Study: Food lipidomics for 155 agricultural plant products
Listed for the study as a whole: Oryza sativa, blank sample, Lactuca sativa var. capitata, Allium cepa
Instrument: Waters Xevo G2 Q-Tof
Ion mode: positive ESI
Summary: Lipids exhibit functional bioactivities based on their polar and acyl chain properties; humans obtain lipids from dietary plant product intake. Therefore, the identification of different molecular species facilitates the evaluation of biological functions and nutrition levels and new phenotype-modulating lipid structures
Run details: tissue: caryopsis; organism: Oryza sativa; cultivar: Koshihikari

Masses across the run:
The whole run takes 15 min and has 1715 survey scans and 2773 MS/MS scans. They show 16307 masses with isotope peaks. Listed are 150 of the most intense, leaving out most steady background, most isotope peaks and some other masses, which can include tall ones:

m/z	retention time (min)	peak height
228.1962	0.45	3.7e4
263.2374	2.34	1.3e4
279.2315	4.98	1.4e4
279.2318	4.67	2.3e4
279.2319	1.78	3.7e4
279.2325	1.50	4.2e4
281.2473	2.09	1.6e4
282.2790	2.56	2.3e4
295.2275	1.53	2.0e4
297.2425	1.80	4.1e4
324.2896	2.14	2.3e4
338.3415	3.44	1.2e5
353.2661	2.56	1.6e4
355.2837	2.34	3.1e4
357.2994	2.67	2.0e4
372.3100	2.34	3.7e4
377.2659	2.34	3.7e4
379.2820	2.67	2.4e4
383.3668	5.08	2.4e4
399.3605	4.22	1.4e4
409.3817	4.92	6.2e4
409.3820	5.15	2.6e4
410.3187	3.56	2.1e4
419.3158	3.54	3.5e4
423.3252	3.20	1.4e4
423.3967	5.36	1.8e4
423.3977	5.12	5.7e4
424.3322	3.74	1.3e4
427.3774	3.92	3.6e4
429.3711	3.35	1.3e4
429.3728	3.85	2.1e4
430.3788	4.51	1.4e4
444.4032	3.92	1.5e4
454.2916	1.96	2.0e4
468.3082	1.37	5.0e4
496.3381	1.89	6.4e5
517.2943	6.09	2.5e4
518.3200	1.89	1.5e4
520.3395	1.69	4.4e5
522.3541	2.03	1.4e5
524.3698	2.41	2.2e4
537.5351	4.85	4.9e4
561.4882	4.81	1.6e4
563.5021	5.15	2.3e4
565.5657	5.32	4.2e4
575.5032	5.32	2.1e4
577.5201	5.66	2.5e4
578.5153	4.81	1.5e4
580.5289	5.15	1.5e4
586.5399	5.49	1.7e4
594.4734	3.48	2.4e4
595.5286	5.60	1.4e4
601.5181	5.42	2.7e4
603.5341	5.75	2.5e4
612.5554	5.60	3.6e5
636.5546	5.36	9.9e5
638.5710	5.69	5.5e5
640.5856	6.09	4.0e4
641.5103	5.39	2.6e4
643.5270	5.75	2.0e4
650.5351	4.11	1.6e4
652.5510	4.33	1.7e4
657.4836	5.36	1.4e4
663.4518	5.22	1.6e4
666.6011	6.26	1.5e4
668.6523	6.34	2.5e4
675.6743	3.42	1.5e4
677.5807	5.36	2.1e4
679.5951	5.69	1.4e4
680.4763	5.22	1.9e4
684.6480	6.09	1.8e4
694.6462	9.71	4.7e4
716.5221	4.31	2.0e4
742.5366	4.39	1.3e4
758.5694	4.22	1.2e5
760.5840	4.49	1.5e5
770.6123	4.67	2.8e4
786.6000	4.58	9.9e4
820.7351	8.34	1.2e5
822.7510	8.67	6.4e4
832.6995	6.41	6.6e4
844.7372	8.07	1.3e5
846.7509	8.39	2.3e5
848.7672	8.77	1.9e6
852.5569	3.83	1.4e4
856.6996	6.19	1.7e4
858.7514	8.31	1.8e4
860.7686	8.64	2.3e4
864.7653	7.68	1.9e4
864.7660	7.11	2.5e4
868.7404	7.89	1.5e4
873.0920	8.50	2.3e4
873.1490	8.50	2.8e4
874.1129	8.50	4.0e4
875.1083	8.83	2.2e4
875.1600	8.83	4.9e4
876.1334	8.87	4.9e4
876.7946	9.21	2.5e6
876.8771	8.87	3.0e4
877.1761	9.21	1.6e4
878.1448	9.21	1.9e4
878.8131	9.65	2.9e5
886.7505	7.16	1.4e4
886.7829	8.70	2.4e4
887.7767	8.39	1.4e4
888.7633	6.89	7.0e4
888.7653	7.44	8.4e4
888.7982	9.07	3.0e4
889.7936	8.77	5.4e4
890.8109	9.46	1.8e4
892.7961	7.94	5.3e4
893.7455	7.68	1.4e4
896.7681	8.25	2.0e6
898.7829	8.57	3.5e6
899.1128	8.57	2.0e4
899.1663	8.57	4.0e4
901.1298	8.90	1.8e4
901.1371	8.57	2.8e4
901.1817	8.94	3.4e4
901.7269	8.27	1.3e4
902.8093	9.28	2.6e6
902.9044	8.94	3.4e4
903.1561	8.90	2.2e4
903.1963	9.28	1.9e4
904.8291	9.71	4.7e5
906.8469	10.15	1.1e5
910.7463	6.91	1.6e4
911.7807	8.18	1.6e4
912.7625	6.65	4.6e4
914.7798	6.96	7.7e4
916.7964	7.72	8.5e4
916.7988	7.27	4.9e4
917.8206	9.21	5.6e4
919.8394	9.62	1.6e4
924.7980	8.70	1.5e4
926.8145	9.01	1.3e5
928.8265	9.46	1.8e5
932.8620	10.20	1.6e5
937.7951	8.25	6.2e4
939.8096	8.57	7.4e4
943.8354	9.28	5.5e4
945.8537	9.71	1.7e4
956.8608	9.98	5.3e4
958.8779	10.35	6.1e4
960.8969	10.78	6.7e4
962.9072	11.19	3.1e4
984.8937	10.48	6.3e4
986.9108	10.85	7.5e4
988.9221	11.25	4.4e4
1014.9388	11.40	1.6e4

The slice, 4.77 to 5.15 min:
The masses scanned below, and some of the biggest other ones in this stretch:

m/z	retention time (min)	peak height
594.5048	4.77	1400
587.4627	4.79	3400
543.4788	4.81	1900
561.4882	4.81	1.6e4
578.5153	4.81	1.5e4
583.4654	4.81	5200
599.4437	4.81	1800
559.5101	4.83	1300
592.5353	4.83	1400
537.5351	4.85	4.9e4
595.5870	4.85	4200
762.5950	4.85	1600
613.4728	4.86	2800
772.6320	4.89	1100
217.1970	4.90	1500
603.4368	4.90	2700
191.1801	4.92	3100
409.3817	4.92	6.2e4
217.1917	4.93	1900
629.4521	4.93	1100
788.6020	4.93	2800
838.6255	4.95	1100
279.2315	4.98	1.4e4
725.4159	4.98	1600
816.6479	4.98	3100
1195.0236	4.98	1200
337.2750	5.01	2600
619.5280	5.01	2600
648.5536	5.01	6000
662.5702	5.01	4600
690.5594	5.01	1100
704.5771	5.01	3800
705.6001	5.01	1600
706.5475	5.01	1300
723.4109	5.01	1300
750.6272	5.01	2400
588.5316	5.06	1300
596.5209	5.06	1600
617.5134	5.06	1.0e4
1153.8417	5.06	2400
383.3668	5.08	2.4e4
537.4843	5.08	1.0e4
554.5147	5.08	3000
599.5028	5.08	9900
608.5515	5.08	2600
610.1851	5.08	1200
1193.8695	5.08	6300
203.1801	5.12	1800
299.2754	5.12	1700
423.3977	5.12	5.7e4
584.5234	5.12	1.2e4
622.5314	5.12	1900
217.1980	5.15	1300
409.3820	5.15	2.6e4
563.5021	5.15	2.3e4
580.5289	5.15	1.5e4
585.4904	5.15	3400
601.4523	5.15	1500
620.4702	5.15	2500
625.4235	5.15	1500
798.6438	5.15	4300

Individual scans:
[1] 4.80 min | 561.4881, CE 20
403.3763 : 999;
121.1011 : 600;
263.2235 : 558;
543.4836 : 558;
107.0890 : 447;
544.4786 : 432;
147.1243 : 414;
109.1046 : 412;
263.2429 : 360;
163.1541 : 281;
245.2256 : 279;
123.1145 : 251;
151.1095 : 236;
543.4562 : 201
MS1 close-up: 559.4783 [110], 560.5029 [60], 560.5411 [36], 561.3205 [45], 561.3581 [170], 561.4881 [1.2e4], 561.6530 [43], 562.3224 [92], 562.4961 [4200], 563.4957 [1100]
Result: Tentative composition C36H65O4+. Some main peaks are unassigned, so the spectrum may be mixed.

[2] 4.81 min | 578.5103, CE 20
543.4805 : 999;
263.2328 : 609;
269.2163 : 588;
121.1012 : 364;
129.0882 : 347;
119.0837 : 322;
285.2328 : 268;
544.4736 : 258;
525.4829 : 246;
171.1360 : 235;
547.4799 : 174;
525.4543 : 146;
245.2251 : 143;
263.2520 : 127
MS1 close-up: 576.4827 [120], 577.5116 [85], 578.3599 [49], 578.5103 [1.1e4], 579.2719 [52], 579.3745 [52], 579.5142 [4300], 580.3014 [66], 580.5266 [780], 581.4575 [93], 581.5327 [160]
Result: By mass alone: 121.1012 C9H13+.

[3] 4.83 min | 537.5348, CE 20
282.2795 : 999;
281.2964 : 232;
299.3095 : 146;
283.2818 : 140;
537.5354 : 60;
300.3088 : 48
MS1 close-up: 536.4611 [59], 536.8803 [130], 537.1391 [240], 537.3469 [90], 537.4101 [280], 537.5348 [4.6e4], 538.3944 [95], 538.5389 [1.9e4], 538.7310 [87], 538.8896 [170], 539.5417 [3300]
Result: Tentatively N-[2-(hexadecanoylamino)ethyl]hexadecanamide, CCCCCCCCCCCCCCCC(=O)NCCNC(=O)CCCCCCCCCCCCCCC or a related isomer (C34H68N2O2, [M+H]+). Confidence 0.68. Class: Fatty Acyls.
Peak formulas, by exact mass:
- 281.2964 C18H37N2+
- 282.2795 C18H36NO+
- 537.5354 precursor

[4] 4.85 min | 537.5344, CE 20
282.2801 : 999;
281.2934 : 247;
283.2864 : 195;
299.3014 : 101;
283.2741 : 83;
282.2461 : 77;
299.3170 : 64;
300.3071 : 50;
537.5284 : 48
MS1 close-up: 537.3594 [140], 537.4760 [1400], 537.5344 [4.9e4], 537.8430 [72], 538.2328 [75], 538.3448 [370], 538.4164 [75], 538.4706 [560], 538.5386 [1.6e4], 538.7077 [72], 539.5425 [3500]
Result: Tentatively N-[2-(hexadecanoylamino)ethyl]hexadecanamide, CCCCCCCCCCCCCCCC(=O)NCCNC(=O)CCCCCCCCCCCCCCC or a related isomer (C34H68N2O2, [M+H]+). Confidence 0.67. Class: Fatty Acyls.
Peak formulas, by exact mass:
- 281.2934 C18H37N2+
- 282.2801 C18H36NO+
- 283.2741 C17H35N2O+

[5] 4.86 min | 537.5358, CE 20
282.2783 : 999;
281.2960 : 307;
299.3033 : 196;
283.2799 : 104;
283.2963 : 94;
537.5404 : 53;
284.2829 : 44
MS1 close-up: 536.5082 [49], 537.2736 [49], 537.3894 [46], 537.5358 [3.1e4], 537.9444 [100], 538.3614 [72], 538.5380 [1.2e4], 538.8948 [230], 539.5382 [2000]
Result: Tentatively N-[2-(hexadecanoylamino)ethyl]hexadecanamide, CCCCCCCCCCCCCCCC(=O)NCCNC(=O)CCCCCCCCCCCCCCC or a related isomer (C34H68N2O2, [M+H]+). Confidence 0.68. Class: Fatty Acyls.
Peak formulas, by exact mass:
- 281.2960 C18H37N2+
- 282.2783 C18H36NO+
- 299.3033 C18H39N2O+
- 537.5404 precursor

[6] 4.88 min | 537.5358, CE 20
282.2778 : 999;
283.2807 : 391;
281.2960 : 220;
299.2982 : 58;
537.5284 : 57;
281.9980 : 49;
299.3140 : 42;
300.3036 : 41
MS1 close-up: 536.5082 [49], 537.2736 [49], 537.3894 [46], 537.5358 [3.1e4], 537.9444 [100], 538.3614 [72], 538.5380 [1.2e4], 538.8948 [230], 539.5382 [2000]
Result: Tentatively N-[2-(hexadecanoylamino)ethyl]hexadecanamide, CCCCCCCCCCCCCCCC(=O)NCCNC(=O)CCCCCCCCCCCCCCC or a related isomer (C34H68N2O2, [M+H]+). Confidence 0.67. Class: Fatty Acyls.
Peak formulas, by exact mass:
- 281.2960 C18H37N2+
- 282.2778 C18H36NO+

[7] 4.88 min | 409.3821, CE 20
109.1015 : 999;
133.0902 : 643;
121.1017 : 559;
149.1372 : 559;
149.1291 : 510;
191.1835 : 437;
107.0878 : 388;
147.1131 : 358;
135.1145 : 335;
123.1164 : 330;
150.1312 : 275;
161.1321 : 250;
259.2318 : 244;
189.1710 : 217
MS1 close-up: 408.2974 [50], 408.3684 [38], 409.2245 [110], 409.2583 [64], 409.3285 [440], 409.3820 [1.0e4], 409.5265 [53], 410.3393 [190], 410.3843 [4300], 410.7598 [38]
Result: Tentative composition C30H49+. Some main peaks are unassigned, so the spectrum may be mixed.

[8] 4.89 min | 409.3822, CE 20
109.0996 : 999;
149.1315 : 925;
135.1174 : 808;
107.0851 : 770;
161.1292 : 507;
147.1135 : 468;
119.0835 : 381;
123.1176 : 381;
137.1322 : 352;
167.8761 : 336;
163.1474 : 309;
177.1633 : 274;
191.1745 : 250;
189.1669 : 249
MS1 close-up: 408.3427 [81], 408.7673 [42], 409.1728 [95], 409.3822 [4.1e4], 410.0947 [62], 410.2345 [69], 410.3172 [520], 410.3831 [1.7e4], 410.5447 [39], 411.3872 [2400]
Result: Ion formula C30H49+; adduct and structure open. This scan alone may not settle the call. Some main peaks are unassigned, so the spectrum may be mixed.

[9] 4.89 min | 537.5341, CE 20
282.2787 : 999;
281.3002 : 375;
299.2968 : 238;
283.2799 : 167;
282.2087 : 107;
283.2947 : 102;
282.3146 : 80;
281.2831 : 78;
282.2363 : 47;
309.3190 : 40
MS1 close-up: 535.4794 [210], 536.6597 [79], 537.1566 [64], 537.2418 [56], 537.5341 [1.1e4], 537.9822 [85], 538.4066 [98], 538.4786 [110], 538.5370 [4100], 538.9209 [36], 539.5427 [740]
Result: Tentatively N-[2-(hexadecanoylamino)ethyl]hexadecanamide, CCCCCCCCCCCCCCCC(=O)NCCNC(=O)CCCCCCCCCCCCCCC or a related isomer (C34H68N2O2, [M+H]+). Confidence 0.63. Class: Fatty Acyls.
Peak formulas, by exact mass:
- 281.2831 C19H37O+
- 282.2787 C18H36NO+
- 282.3146 C19H40N+
- 299.2968 C19H39O2+

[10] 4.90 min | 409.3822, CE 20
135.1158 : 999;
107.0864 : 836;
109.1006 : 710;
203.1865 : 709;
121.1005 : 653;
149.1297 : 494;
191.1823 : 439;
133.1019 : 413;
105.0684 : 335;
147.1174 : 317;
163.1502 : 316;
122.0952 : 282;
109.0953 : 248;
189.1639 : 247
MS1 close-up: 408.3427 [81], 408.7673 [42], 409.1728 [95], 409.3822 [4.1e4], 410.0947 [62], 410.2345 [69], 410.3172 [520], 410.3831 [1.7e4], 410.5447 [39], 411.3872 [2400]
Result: Ion formula C30H49+; adduct and structure open. This scan alone may not settle the call. Confidence 0.94.
Peak formulas, by exact mass:
- 107.0864 C8H11+
- 109.1006 C8H13+
- 121.1005 C9H13+
- 133.1019 C10H13+
- 135.1158 C10H15+
- 147.1174 C11H15+
- 189.1639 C14H21+

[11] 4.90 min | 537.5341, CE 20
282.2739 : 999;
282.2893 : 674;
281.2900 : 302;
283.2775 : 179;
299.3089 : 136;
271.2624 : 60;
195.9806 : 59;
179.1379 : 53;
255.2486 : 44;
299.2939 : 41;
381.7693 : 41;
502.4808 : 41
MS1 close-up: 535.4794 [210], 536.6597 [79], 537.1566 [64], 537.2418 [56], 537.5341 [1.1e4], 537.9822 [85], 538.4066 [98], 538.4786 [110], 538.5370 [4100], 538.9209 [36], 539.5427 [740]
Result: Ion formula C34H69N2O2+; adduct and structure open. This scan alone may not settle the call. Some main peaks are unassigned, so the spectrum may be mixed.

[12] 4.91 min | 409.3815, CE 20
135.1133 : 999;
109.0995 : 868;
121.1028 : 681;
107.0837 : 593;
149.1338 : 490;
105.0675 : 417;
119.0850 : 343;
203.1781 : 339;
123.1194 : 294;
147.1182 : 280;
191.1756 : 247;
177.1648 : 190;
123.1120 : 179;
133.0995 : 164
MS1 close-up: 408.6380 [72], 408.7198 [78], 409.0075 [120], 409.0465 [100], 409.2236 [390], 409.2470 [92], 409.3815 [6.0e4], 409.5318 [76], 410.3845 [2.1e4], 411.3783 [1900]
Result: Ion formula C30H49+; adduct and structure open. This scan alone may not settle the call. Some main peaks are unassigned, so the spectrum may be mixed.

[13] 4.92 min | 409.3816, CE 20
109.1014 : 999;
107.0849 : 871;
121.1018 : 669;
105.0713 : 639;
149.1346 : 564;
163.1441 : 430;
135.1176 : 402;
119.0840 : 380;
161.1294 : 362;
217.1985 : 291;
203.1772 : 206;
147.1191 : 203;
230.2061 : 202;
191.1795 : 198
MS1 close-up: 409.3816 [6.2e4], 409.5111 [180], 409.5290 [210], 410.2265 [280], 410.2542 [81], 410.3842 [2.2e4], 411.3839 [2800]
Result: Ion formula C30H49+; adduct and structure open. This scan alone may not settle the call.

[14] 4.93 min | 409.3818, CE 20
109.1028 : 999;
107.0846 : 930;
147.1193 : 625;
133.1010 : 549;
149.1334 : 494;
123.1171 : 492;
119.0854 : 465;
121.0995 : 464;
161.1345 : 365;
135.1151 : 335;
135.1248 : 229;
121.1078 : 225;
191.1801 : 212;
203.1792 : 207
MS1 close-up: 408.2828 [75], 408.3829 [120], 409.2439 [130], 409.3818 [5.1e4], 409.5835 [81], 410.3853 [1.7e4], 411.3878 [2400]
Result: Tentative composition C30H49+. This scan alone may not settle the call. Some main peaks are unassigned, so the spectrum may be mixed.

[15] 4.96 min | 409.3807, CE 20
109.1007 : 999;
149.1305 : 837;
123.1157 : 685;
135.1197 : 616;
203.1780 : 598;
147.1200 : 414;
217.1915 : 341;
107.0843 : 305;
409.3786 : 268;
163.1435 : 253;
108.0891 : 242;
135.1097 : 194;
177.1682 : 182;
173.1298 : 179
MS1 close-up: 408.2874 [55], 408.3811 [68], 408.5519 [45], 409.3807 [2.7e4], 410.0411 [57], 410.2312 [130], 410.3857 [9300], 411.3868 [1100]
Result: Ion formula C30H49+; adduct and structure open. Some main peaks are unassigned, so the spectrum may be mixed.

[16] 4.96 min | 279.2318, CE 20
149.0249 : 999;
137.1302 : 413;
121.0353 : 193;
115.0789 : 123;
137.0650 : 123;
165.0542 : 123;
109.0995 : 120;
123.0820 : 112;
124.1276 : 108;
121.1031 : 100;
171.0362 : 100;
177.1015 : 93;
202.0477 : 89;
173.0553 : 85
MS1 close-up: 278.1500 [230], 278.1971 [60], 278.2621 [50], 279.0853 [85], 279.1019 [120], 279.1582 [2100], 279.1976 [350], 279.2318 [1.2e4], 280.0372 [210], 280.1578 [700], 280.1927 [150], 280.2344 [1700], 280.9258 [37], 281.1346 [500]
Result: Tentative composition C18H31O2+. This spectrum alone may not be enough to confirm it. Some main peaks are unassigned, so the spectrum may be mixed.

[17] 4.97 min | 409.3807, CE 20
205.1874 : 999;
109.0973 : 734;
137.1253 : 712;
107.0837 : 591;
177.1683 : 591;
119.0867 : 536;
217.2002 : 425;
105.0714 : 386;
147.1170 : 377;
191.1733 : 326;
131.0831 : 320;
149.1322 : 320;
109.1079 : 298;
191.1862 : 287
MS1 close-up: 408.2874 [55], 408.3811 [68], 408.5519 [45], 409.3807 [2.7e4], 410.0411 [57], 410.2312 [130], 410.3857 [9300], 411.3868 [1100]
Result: Ion formula C30H49+; adduct and structure open. This scan alone may not settle the call. Some main peaks are unassigned, so the spectrum may be mixed.

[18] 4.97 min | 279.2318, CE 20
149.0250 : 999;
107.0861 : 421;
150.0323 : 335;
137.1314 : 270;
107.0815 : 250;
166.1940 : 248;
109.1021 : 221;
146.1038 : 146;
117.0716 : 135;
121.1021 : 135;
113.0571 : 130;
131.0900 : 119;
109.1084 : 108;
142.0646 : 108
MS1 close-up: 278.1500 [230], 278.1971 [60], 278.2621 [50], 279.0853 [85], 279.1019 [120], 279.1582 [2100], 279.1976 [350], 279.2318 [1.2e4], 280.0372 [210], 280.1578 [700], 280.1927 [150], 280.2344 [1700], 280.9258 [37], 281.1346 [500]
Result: Tentative composition C18H31O2+. This spectrum alone may not be enough to confirm it. Some main peaks are unassigned, so the spectrum may be mixed.

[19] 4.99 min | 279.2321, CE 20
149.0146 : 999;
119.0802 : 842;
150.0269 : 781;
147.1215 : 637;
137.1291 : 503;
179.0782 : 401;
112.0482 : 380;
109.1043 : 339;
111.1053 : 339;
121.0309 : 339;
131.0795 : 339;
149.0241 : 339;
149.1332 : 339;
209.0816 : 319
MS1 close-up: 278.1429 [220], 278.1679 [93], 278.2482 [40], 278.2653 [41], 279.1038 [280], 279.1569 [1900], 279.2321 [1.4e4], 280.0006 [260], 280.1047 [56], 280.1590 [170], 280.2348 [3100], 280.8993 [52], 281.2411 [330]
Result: Tentative composition C18H31O2+. This spectrum alone may not be enough to confirm it. Some main peaks are unassigned, so the spectrum may be mixed.

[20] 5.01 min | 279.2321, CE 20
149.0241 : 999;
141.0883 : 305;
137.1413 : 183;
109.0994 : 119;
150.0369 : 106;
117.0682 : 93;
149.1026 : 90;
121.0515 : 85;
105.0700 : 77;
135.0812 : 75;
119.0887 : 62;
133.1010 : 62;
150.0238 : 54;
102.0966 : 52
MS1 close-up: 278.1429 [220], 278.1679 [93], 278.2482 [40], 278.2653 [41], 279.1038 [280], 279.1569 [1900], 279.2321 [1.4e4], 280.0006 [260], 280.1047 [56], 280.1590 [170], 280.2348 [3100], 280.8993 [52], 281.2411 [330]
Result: Tentative composition C18H31O2+. This spectrum alone may not be enough to confirm it. Some main peaks are unassigned, so the spectrum may be mixed.

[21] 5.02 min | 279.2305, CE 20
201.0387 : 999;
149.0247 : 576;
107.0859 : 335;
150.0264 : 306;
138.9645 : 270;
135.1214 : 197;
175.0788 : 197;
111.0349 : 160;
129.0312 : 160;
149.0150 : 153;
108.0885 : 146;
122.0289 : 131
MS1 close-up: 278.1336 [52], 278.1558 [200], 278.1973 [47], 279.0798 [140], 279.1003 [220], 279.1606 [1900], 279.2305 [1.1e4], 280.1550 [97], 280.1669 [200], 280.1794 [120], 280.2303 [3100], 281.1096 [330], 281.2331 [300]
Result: Tentative composition C18H31O2+. This spectrum alone may not be enough to confirm it. Some main peaks are unassigned, so the spectrum may be mixed.

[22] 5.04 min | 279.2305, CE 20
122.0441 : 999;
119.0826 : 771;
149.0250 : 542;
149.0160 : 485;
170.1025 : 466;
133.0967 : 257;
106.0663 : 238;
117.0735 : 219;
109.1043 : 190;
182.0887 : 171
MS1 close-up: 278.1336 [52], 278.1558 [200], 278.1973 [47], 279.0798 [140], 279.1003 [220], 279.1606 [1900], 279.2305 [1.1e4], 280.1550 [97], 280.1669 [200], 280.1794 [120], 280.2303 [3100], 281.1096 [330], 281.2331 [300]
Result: Tentative composition C18H31O2+. This spectrum alone may not be enough to confirm it. Some main peaks are unassigned, so the spectrum may be mixed.

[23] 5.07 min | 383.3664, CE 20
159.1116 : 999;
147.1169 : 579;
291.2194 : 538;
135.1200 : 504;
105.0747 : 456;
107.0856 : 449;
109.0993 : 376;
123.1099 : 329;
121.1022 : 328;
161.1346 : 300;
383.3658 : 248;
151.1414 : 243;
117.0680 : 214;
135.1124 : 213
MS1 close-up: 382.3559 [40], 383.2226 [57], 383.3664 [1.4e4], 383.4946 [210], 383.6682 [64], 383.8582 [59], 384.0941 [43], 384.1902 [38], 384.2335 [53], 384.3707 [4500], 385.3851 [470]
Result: Tentative composition C28H47+. Some main peaks are unassigned, so the spectrum may be mixed.

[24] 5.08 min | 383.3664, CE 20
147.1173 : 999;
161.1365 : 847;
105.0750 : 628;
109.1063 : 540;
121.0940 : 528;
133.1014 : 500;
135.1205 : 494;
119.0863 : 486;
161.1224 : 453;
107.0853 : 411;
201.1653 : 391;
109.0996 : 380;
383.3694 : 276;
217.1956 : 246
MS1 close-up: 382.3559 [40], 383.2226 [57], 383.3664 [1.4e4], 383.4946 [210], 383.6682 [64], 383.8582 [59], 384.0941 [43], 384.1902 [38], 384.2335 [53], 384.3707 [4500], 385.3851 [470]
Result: Tentative composition C28H47+. Some main peaks are unassigned, so the spectrum may be mixed.

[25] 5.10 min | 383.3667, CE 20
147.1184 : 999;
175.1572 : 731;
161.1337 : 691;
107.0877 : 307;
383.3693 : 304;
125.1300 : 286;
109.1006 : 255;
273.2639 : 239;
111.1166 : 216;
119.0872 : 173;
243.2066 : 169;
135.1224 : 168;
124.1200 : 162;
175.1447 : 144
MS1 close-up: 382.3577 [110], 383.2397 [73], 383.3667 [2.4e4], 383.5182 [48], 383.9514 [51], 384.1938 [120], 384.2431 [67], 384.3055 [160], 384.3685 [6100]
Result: Tentative composition C28H47+. Some main peaks are unassigned, so the spectrum may be mixed.

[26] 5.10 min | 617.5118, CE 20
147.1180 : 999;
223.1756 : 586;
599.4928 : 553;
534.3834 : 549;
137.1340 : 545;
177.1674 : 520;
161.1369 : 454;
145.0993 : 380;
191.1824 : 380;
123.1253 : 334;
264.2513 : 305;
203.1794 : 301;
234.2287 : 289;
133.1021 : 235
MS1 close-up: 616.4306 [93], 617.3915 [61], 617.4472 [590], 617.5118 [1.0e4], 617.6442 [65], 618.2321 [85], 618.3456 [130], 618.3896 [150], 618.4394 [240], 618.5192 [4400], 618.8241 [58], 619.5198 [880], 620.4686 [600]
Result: Tentative composition C39H69O5+. Some main peaks are unassigned, so the spectrum may be mixed.

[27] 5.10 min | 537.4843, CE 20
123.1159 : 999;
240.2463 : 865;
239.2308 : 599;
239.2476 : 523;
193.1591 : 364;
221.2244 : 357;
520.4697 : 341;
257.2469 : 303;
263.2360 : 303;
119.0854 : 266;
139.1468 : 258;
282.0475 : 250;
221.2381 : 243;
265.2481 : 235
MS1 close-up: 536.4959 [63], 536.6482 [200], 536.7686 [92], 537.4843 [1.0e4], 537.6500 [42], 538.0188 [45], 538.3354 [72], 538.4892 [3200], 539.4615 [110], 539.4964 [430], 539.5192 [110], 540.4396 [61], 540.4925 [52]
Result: By mass alone: 139.1468 C10H19+, 119.0854 C9H11+.

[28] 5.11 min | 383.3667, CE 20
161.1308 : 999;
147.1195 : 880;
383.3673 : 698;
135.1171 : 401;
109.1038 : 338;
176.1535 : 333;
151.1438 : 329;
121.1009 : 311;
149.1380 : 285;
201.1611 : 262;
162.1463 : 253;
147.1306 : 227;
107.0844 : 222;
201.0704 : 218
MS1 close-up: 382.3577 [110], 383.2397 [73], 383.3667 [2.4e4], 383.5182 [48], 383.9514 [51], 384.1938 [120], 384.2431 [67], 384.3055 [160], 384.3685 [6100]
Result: Tentative composition C28H47+. Some main peaks are unassigned, so the spectrum may be mixed.

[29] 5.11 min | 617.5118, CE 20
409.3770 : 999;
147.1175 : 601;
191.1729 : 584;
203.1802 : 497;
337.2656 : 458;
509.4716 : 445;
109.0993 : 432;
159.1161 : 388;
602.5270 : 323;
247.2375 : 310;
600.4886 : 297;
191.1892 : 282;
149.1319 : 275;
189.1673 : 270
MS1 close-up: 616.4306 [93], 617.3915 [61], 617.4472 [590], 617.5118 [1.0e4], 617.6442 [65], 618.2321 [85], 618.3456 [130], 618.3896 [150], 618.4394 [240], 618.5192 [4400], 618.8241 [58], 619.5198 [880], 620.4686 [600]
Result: Mass differences fit NH3 to 600.4886. By mass alone: 147.1175 C11H15+.

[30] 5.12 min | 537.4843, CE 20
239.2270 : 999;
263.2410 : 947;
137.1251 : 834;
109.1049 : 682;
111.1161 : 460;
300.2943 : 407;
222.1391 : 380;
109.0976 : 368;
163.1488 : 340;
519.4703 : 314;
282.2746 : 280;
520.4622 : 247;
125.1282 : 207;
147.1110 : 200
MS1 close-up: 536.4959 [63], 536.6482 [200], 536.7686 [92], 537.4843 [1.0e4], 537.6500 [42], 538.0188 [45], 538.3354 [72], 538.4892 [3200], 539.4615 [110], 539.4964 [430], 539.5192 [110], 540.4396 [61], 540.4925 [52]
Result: Mass differences fit NH3 to 520.4622. By mass alone: 163.1488 C12H19+, 111.1161 C8H15+.

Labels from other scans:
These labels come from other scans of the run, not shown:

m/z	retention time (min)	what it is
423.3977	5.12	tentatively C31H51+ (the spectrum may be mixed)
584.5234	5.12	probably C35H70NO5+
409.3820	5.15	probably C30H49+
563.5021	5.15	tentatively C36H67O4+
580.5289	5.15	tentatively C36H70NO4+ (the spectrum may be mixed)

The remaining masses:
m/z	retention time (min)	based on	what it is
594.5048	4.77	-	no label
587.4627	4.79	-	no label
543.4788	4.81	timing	probably [M+H-H2O]+ of the molecule that gives 561.4882 (tentatively C36H64O4)
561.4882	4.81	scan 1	tentatively C36H65O4+ (the spectrum may be mixed), which with 599.4437 and 543.4788 fits [M+H]+ of C36H64O4
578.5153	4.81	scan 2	no label
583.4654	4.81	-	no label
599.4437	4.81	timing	probably [M+K]+ of the molecule that gives 561.4882 (tentatively C36H64O4)
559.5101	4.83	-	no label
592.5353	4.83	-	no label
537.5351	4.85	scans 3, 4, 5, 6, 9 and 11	tentatively N-[2-(hexadecanoylamino)ethyl]hexadecanamide or an isomer, C34H68N2O2 [M+H]+, usually a lab contaminant
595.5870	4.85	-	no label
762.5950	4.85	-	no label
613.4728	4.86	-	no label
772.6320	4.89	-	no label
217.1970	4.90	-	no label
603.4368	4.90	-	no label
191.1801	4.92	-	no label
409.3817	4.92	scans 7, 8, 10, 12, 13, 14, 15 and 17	tentatively C30H49+ (the spectrum may be mixed)
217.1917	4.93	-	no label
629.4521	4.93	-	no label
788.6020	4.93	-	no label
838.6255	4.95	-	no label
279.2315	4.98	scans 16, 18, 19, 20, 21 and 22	tentatively C18H31O2+ (the spectrum may be mixed)
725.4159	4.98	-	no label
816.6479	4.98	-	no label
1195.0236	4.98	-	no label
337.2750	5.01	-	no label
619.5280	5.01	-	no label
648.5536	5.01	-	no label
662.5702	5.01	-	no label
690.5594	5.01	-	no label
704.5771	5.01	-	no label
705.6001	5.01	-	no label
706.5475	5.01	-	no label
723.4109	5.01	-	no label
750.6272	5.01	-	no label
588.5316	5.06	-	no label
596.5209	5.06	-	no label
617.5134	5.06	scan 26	tentatively C39H69O5+ (the spectrum may be mixed)
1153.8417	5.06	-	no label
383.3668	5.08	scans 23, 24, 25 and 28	tentatively C28H47+ (the spectrum may be mixed)
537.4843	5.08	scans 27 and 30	no label
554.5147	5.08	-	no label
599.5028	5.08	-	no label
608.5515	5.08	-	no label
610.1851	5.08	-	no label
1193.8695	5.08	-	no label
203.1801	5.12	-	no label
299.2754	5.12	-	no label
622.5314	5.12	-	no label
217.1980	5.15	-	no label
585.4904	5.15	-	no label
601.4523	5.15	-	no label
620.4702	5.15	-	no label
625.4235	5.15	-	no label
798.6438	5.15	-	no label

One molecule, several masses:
- At 4.81 min, 3 masses probably come from one molecule, C36H64O4: 561.4882 [M+H]+, 599.4437 [M+K]+ and 543.4788 [M+H-H2O]+.